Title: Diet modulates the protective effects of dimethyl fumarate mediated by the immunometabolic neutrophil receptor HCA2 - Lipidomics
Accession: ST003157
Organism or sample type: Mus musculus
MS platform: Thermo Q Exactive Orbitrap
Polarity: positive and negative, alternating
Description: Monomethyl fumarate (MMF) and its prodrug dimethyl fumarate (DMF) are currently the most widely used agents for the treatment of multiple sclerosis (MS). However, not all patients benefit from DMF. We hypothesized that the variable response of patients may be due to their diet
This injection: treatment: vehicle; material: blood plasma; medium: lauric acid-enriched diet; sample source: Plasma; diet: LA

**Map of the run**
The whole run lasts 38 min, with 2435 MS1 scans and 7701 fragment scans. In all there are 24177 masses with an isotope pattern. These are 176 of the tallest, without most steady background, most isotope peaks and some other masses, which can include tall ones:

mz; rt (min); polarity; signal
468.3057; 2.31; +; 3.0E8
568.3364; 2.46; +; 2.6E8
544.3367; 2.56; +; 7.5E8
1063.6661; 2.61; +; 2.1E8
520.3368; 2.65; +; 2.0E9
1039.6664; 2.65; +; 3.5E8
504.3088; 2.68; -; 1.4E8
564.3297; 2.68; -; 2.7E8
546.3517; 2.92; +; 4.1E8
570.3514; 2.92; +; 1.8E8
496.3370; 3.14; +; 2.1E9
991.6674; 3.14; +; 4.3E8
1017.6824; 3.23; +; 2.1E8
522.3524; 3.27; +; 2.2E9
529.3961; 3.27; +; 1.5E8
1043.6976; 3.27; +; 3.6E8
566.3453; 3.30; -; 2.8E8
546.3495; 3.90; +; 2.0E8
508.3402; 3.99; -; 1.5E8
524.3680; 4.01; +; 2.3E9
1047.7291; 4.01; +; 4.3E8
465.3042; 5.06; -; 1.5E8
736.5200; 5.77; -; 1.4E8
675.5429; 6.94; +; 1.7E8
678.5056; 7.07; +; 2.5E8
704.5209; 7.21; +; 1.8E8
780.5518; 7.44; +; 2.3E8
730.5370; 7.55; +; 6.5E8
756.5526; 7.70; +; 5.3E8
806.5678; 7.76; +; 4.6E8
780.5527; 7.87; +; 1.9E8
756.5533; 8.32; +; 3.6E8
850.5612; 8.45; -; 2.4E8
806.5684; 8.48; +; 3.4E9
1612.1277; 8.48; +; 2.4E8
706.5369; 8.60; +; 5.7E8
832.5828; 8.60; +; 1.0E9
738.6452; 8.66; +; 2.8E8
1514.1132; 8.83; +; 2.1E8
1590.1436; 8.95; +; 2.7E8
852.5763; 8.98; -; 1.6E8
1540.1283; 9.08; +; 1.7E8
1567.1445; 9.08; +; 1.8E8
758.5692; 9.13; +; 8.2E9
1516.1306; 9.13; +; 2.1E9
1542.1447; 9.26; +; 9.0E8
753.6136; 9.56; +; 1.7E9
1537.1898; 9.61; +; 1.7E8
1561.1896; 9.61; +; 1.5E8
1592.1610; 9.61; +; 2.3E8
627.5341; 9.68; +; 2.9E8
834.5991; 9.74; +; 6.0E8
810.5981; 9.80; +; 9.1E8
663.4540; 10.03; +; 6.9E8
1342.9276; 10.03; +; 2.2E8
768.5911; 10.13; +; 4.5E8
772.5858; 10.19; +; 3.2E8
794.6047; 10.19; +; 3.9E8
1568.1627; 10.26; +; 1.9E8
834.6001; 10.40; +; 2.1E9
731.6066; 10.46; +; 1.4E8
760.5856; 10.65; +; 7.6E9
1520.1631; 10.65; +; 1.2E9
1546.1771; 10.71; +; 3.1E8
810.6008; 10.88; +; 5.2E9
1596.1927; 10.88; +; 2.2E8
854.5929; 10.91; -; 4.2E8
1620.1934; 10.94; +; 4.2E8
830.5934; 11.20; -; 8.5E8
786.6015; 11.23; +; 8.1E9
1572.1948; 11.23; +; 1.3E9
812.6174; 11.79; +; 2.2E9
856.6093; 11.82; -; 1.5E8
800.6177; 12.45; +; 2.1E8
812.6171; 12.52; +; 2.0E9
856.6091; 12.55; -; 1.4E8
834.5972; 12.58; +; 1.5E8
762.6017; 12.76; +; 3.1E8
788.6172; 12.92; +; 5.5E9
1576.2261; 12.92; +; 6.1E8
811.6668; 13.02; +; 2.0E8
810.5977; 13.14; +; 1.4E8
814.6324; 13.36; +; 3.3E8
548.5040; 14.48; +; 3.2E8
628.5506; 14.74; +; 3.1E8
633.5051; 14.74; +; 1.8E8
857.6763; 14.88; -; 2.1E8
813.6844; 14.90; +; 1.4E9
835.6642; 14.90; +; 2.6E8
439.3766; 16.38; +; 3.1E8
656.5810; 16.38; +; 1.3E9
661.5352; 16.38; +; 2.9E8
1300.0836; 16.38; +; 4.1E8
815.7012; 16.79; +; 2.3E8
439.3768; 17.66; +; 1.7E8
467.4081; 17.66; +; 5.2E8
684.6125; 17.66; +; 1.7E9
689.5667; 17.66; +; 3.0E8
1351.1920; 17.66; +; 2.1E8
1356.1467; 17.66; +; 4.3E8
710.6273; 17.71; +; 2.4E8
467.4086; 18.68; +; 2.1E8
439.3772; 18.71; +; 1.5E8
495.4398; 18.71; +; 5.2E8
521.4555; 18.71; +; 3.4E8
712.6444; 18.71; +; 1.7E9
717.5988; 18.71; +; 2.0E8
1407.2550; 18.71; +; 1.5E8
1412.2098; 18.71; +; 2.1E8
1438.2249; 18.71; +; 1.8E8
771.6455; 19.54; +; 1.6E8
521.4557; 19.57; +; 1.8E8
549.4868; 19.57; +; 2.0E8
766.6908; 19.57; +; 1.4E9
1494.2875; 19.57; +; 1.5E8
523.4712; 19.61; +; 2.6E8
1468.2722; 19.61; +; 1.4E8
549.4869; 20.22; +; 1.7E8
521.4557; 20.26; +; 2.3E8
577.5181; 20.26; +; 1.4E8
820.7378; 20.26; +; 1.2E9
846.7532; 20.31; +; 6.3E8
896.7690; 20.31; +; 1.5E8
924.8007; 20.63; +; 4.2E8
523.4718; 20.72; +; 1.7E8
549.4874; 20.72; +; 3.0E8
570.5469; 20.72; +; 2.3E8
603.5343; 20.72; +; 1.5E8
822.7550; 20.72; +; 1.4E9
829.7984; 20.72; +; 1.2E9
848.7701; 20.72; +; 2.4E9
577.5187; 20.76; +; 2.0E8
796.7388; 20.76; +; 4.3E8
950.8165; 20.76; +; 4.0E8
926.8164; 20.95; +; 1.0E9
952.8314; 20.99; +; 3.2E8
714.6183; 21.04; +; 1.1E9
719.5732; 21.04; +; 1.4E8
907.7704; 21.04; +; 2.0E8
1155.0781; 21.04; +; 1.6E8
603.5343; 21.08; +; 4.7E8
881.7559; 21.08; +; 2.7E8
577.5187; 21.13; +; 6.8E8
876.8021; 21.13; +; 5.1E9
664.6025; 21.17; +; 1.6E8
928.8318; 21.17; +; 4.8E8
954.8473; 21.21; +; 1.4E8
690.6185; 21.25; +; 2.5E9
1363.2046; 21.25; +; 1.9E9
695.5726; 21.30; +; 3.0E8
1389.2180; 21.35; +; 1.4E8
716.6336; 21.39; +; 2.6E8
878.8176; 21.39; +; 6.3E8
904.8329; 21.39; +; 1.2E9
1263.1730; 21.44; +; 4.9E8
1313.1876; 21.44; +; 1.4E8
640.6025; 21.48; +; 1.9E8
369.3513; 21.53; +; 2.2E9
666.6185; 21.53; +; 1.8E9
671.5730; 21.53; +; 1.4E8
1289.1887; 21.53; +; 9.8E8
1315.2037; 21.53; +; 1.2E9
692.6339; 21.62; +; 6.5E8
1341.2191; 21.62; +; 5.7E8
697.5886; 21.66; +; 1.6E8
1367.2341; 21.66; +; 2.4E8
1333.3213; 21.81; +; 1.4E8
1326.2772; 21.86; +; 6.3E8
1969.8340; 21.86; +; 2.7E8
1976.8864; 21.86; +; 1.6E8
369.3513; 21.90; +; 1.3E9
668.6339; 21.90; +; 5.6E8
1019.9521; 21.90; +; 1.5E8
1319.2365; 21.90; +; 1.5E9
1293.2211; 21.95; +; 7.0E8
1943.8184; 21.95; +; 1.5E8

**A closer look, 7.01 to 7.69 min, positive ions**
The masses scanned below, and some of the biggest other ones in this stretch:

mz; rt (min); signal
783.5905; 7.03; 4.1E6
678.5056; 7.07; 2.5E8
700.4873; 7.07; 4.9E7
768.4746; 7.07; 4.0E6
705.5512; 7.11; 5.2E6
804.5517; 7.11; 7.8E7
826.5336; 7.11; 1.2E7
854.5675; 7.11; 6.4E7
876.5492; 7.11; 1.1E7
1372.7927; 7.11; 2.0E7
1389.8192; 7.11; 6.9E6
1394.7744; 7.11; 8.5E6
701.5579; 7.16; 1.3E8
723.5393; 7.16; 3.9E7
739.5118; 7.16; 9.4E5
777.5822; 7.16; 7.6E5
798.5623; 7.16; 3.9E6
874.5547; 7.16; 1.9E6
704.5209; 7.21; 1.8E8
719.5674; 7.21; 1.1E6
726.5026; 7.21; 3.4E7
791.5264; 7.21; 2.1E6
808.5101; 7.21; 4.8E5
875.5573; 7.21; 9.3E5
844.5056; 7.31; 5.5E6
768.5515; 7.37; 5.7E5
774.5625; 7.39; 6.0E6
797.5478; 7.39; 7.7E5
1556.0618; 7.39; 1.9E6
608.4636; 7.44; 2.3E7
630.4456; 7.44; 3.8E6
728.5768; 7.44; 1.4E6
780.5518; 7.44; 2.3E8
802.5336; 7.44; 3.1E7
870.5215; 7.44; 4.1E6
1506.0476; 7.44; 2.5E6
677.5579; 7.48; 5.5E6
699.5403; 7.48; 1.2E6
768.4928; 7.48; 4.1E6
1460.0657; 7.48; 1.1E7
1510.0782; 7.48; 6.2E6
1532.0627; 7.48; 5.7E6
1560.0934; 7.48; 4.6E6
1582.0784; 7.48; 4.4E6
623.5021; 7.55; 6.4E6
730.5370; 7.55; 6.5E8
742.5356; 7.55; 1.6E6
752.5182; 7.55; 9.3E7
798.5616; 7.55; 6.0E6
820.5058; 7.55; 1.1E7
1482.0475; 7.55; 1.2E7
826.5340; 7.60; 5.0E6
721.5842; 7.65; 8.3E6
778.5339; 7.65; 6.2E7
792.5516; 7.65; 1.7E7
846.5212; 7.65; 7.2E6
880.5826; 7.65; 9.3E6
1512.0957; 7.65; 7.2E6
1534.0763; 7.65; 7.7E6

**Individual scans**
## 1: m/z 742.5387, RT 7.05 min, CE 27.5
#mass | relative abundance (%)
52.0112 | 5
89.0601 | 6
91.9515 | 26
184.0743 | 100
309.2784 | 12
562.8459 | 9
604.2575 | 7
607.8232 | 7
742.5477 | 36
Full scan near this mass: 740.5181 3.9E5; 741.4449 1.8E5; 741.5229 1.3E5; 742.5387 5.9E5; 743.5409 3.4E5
Ion formula probably C41H77NO8P+.
Fragment ions:
184.0743 C5H15NO4P+
309.2784 C20H37O2+
742.5477 C41H77NO8P+ precursor

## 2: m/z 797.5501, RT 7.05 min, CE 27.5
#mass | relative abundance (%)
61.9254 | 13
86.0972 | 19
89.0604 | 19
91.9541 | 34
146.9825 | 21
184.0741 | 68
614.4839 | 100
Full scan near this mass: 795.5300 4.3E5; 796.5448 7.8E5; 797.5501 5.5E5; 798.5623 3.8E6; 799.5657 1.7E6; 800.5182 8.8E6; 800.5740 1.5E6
Likely the lipid SM 40:7;O2 (C45H79N2O6P, [M+Na]+). This ion alone may not settle the call.
Fragment ions:
86.0972 C5H12N+
146.9825 C2H5NaO4P+

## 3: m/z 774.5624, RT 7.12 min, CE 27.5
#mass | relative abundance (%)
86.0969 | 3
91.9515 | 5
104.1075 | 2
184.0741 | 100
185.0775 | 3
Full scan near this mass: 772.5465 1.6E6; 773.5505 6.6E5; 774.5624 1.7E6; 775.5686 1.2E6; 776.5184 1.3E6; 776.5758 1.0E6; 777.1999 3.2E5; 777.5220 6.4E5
Ion C42H81NO9P+, likely [M+H]+ of C42H80NO9P; structure open. Class: Glycerophospholipids.
Fragment ions:
184.0741 C5H15NO4P+

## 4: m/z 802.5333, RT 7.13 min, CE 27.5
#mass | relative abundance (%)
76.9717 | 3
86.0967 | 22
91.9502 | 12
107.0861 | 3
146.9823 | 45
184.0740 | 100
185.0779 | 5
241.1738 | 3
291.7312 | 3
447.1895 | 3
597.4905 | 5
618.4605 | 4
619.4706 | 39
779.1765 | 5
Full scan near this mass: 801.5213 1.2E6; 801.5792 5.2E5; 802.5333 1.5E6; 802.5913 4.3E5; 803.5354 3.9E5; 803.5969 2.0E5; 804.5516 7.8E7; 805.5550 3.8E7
Ion formula probably C44H78NNaO8P+. Class: Glycerophospholipids.
Fragment ions:
86.0967 C5H12N+
146.9823 C2H5NaO4P+

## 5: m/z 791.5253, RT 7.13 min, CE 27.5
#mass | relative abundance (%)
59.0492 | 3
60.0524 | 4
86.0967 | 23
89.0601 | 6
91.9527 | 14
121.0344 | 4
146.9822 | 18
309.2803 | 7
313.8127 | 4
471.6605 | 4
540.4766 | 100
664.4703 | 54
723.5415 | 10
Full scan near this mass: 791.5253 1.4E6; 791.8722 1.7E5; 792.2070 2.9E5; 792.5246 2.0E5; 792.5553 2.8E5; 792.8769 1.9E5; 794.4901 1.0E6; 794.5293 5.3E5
Small ions: 89.0601 C4H9O2+, 86.0967 C5H12N+. Possible markers: 86.0967 (leucine or isoleucine immonium). No confident formula. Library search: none.

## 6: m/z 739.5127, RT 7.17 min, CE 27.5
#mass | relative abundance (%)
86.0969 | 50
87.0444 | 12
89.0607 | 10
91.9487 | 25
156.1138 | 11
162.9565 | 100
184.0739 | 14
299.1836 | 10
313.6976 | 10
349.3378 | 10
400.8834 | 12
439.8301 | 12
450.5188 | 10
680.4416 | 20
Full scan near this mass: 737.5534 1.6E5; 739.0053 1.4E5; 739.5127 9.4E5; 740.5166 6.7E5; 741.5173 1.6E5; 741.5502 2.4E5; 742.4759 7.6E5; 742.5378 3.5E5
Likely the lipid SM 34:2;O2 (C39H77N2O6P, [M+K]+). This ion alone may not settle the call.
Fragment ions:
86.0969 C5H12N+
87.0444 C4H7O2+
162.9565 C2H5KO4P+
680.4416 C36H68KNO6P+ loss of C3H9N

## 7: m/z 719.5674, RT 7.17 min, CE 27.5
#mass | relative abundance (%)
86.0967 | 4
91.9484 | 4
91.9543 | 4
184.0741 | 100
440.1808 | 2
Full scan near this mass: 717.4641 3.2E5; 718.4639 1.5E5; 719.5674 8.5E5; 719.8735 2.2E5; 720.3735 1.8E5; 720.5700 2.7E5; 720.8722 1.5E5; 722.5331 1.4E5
Ion formula probably C39H80N2O7P+.
Fragment ions:
86.0967 C5H12N+
184.0741 C5H15NO4P+

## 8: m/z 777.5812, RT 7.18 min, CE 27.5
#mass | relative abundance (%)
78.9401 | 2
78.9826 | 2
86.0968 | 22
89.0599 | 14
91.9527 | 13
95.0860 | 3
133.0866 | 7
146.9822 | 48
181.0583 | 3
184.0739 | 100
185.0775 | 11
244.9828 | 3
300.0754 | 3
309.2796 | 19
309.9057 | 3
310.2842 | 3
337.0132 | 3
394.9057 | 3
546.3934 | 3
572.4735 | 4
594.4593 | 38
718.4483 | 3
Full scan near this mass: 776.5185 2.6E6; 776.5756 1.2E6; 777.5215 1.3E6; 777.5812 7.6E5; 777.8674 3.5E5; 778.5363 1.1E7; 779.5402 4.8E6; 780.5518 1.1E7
Tentatively the lipid PC 34:1;O (C42H82NO9P, [M+H]+). What was isolated is the M+1 isotope of that ion. The spectrum may be mixed.

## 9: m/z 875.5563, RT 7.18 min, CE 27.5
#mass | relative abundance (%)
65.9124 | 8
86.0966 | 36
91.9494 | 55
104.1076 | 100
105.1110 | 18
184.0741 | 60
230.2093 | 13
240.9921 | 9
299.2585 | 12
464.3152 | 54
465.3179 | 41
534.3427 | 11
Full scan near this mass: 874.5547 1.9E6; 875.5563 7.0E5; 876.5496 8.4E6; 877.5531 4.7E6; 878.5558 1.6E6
Small ions: 104.1076 C5H14NO+, 86.0966 C5H12N+. Possible markers: 104.1076 (choline). No confident formula. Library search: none.

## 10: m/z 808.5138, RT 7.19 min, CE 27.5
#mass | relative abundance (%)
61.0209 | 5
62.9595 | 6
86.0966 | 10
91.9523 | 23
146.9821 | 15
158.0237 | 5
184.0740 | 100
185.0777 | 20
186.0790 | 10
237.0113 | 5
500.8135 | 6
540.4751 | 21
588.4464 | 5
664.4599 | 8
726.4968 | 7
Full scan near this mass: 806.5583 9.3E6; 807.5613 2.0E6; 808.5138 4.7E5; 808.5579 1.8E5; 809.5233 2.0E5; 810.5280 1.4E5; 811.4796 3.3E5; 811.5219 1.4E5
Likely the lipid PS 38:6 (C44H74NO10P, [M+H]+).
Fragment ions:
86.0966 C5H12N+
184.0740 C5H15NO4P+

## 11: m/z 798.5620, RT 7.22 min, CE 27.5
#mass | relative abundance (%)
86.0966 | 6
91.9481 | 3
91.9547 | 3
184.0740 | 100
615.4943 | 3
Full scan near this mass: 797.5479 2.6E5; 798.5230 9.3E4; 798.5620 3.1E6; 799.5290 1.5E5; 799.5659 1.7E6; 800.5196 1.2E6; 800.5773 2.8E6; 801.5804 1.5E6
Likely the lipid PC 36:4;O (C44H80NO9P, [M+H]+).
Fragment ions:
86.0966 C5H12N+
184.0740 C5H15NO4P+

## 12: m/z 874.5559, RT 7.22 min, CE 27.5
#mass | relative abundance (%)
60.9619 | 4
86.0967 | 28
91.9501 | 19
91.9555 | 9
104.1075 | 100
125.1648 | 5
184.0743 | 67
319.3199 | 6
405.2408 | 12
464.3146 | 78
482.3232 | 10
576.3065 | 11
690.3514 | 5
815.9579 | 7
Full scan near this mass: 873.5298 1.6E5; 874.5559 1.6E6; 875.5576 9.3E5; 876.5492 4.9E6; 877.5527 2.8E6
Small ions: 104.1075 C5H14NO+, 86.0967 C5H12N+. Possible markers: 104.1075 (choline). No confident formula. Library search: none.

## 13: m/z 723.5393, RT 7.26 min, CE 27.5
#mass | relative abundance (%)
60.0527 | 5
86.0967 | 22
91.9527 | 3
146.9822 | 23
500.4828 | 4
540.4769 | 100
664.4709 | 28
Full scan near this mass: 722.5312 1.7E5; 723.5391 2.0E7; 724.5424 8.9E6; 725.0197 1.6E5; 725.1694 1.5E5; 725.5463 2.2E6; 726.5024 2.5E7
Elutes with scan 6, and the two masses fit one molecule, C39H77N2O6P, as [M+K]+ there and [M+Na]+ here. [M+Na]+ of SM 34:2;O2, C39H77N2O6P.
Fragment ions:
86.0967 C5H12N+
146.9822 C2H5NaO4P+
664.4709 C36H68NNaO6P+ loss of C3H9N

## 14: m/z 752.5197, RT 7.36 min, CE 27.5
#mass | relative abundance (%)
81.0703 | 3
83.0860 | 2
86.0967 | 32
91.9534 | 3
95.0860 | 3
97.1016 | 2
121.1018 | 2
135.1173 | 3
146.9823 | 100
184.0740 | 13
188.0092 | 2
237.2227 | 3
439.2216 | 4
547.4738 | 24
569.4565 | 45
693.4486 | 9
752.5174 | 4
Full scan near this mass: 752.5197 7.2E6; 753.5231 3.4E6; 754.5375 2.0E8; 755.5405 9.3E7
The ion is C40H76NNaO8P+. Class: Glycerophospholipids.
Fragment ions:
86.0967 C5H12N+
146.9823 C2H5NaO4P+
693.4486 C37H67NaO8P+ loss of C3H9N
752.5174 C40H76NNaO8P+ precursor

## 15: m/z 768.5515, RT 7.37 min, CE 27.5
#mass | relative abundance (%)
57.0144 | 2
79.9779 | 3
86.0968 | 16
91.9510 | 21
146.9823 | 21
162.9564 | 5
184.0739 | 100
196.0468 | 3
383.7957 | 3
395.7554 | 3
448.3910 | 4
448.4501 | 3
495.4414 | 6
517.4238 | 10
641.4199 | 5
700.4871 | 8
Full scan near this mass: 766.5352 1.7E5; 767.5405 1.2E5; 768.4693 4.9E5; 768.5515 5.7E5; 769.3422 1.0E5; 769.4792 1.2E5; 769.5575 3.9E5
Ion formula probably C43H79NO8P+.
Fragment ions:
86.0968 C5H12N+
184.0739 C5H15NO4P+
495.4414 C31H59O4+
517.4238 C33H57O4+
641.4199 C35H62O8P+ loss of C8H17N

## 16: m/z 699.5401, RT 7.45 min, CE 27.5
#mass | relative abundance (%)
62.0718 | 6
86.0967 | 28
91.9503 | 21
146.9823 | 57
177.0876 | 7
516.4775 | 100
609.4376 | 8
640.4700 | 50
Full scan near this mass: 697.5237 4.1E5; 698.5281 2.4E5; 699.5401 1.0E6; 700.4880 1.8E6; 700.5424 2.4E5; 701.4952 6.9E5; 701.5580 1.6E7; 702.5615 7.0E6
[M+Na]+ of SM 32:0;O2, C37H77N2O6P.
Fragment ions:
86.0967 C5H12N+
146.9823 C2H5NaO4P+
640.4700 C34H68NNaO6P+ loss of C3H9N

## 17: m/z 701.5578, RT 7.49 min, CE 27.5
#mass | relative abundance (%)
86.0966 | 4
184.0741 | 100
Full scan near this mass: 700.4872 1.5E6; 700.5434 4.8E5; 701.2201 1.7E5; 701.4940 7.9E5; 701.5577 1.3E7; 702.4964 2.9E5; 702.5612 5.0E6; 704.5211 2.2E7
This mass peaks at the same time as that of scan 6, and the two masses fit one molecule, C39H77N2O6P, as [M+K]+ there and [M+H]+ here. [M+H]+ of SM 34:2;O2, C39H77N2O6P.
Fragment ions:
184.0741 C5H15NO4P+

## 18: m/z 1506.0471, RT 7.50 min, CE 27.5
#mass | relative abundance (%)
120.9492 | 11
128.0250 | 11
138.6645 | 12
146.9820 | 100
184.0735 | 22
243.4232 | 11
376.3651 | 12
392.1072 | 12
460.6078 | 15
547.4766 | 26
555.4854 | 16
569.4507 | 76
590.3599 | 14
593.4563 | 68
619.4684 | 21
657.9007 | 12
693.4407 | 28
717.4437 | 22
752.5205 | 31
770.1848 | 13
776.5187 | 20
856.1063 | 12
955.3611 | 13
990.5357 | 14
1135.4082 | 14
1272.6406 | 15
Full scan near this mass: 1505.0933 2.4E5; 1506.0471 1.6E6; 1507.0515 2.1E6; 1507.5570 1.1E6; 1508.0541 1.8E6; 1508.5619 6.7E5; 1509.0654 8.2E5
Ion formula probably C82H152N2NaO16P2+. This ion alone may not settle the call. Some main peaks are unassigned, so the spectrum may be mixed.

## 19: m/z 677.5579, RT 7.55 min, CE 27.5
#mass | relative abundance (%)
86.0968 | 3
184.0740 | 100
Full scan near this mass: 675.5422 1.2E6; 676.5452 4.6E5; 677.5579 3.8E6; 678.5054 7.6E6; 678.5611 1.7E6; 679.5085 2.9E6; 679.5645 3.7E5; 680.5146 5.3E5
Appears at about the same time as scan 16, and the two masses fit one molecule, C37H77N2O6P, as [M+Na]+ there and [M+H]+ here. The ion is then C37H78N2O6P+.
Fragment ions:
184.0740 C5H15NO4P+

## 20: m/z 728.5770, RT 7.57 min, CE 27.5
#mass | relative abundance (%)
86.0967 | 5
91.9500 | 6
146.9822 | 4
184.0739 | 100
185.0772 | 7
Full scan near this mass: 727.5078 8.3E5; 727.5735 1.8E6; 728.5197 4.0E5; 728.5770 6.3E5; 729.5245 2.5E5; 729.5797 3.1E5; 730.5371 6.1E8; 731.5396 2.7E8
[M+H]+ of SM 36:3;O2, C41H79N2O6P. What was isolated is the M+1 isotope of that ion.

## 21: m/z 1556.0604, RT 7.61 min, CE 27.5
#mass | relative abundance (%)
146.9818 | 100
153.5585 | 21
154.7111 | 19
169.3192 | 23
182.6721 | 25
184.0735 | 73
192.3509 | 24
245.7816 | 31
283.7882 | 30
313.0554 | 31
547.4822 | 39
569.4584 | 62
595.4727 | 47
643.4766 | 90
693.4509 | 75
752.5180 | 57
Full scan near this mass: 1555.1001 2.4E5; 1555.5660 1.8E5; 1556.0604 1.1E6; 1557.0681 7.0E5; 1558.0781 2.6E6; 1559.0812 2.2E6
Ion formula probably C88H153N2O16P2+. This ion alone may not settle the call. Some main peaks are unassigned, so the spectrum may be mixed.

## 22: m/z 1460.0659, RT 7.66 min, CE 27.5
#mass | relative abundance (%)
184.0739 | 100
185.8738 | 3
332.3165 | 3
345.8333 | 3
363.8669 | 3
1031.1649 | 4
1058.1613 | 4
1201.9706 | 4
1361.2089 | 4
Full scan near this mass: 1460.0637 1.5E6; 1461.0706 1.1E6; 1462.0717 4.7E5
[2M+H]+ of PC 32:2, C40H76NO8P. This ion alone may not settle the call.
Fragment ions:
184.0739 C5H15NO4P+

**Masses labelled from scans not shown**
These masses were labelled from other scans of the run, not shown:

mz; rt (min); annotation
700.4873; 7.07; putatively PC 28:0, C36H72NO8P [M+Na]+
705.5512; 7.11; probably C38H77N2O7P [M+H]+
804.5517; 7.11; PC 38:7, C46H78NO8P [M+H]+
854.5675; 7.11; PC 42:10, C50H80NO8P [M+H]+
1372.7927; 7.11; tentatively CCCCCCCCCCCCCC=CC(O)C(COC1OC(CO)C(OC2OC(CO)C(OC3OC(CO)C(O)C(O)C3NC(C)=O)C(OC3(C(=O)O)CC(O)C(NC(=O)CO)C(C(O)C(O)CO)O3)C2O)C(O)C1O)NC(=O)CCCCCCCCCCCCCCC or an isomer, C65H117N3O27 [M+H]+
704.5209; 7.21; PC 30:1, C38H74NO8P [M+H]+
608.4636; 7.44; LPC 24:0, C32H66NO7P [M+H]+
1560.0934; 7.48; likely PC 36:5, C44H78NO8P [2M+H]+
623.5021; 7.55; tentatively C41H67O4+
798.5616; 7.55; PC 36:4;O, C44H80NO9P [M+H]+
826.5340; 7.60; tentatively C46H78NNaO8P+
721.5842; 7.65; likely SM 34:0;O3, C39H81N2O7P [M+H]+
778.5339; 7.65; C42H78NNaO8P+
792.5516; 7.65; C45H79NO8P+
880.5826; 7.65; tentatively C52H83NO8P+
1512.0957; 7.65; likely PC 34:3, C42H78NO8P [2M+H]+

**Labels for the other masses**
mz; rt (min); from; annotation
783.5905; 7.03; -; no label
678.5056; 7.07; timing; probably [M+H]+ of the molecule that gives 700.4873 (putatively PC 28:0)
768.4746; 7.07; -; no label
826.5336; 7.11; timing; probably [M+Na]+ of the molecule that gives 804.5517 (PC 38:7)
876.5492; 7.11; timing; probably [M+Na]+ of the molecule that gives 854.5675 (PC 42:10)
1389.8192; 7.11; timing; probably [M+NH4]+ of the molecule that gives 1372.7927 (C65H117N3O27)
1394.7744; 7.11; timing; probably [M+Na]+ of the molecule that gives 1372.7927 (C65H117N3O27)
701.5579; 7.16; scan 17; SM 34:2;O2, C39H77N2O6P [M+H]+
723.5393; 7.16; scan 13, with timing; probably [M+Na]+ of the molecule that gives 701.5579 (SM 34:2;O2)
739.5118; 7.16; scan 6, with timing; probably [M+K]+ of the molecule that gives 701.5579 (SM 34:2;O2)
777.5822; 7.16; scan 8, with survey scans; probably an isotope peak of 776.5745
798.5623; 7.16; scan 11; likely PC 36:4;O, C44H80NO9P [M+H]+
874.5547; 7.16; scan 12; no label
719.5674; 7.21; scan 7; tentatively C39H80N2O7P+
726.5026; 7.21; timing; probably [M+Na]+ of the molecule that gives 704.5209 (PC 30:1)
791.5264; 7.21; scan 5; no label
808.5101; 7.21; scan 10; likely PS 38:6, C44H74NO10P [M+H]+
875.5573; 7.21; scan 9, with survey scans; probably an isotope peak of 874.5547
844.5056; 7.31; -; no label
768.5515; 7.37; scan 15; tentatively C43H79NO8P+
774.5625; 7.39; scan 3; probably C42H80NO9P [M+H]+
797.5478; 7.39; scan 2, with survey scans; probably an isotope peak of 796.5444, and not the ion that its scan alone suggests
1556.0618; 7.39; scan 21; tentatively C88H153N2O16P2+ (the spectrum may be mixed)
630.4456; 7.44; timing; probably [M+Na]+ of the molecule that gives 608.4636 (LPC 24:0)
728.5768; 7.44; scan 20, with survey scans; probably an isotope peak of 727.5737
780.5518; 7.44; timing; probably [M+H]+ of the molecule that gives 1560.0934 (likely PC 36:5)
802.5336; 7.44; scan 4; tentatively C44H78NNaO8P+
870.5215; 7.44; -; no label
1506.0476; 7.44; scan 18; tentatively C82H152N2NaO16P2+ (the spectrum may be mixed)
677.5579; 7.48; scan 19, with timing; probably [M+H]+ of the molecule that gives 699.5403 (SM 32:0;O2)
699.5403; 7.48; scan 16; SM 32:0;O2, C37H77N2O6P [M+Na]+
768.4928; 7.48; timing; probably [M+K]+ of the molecule that gives 1460.0657 (likely PC 32:2)
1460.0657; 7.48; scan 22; likely PC 32:2, C40H76NO8P [2M+H]+
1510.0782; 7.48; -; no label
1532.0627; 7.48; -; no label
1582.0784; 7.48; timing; probably [2M+Na]+ of the molecule that gives 1560.0934 (likely PC 36:5)
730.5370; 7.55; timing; probably [M+H]+ of the molecule that gives 1460.0657 (likely PC 32:2)
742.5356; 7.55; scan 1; tentatively C41H77NO8P+
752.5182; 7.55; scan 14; C40H76NNaO8P+
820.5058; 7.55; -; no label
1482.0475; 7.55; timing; probably [2M+Na]+ of the molecule that gives 1460.0657 (likely PC 32:2)
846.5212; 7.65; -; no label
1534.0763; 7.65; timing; probably [2M+Na]+ of the molecule that gives 1512.0957 (likely PC 34:3)

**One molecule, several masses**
- At 7.07 min, 2 masses probably come from one molecule, putatively PC 28:0 (C36H72NO8P): 700.4873 [M+Na]+ and 678.5056 [M+H]+.
- At 7.11 min, 2 masses probably come from one molecule, PC 38:7 (C46H78NO8P): 804.5517 [M+H]+ and 826.5336 [M+Na]+.
- At 7.11 min, 2 masses probably come from one molecule, PC 42:10 (C50H80NO8P): 854.5675 [M+H]+ and 876.5492 [M+Na]+.
- At 7.11 min, 3 masses probably come from one molecule, tentatively CCCCCCCCCCCCCC=CC(O)C(COC1OC(CO)C(OC2OC(CO)C(OC3OC(CO)C(O)C(O)C3NC(C)=O)C(OC3(C(=O)O)CC(O)C(NC(=O)CO)C(C(O)C(O)CO)O3)C2O)C(O)C1O)NC(=O)CCCCCCCCCCCCCCC or an isomer (C65H117N3O27): 1372.7927 [M+H]+, 1394.7744 [M+Na]+ and 1389.8192 [M+NH4]+.
- At 7.16 min, 3 masses probably come from one molecule, SM 34:2;O2 (C39H77N2O6P): 701.5579 [M+H]+, 723.5393 [M+Na]+ and 739.5118 [M+K]+.
- At 7.21 min, 2 masses probably come from one molecule, PC 30:1 (C38H74NO8P): 704.5209 [M+H]+ and 726.5026 [M+Na]+.
- At 7.44 min, 2 masses probably come from one molecule, LPC 24:0 (C32H66NO7P): 608.4636 [M+H]+ and 630.4456 [M+Na]+.
- At 7.48 min, 2 masses probably come from one molecule, SM 32:0;O2 (C37H77N2O6P): 699.5403 [M+Na]+ and 677.5579 [M+H]+.
- At 7.48 min, 4 masses probably come from one molecule, likely PC 32:2 (C40H76NO8P): 1460.0657 [2M+H]+, 730.5370 [M+H]+, 768.4928 [M+K]+ and 1482.0475 [2M+Na]+.
- At 7.48 min, 3 masses probably come from one molecule, likely PC 36:5 (C44H78NO8P): 1560.0934 [2M+H]+, 780.5518 [M+H]+ and 1582.0784 [2M+Na]+.
- At 7.65 min, 2 masses probably come from one molecule, likely PC 34:3 (C42H78NO8P): 1512.0957 [2M+H]+ and 1534.0763 [2M+Na]+.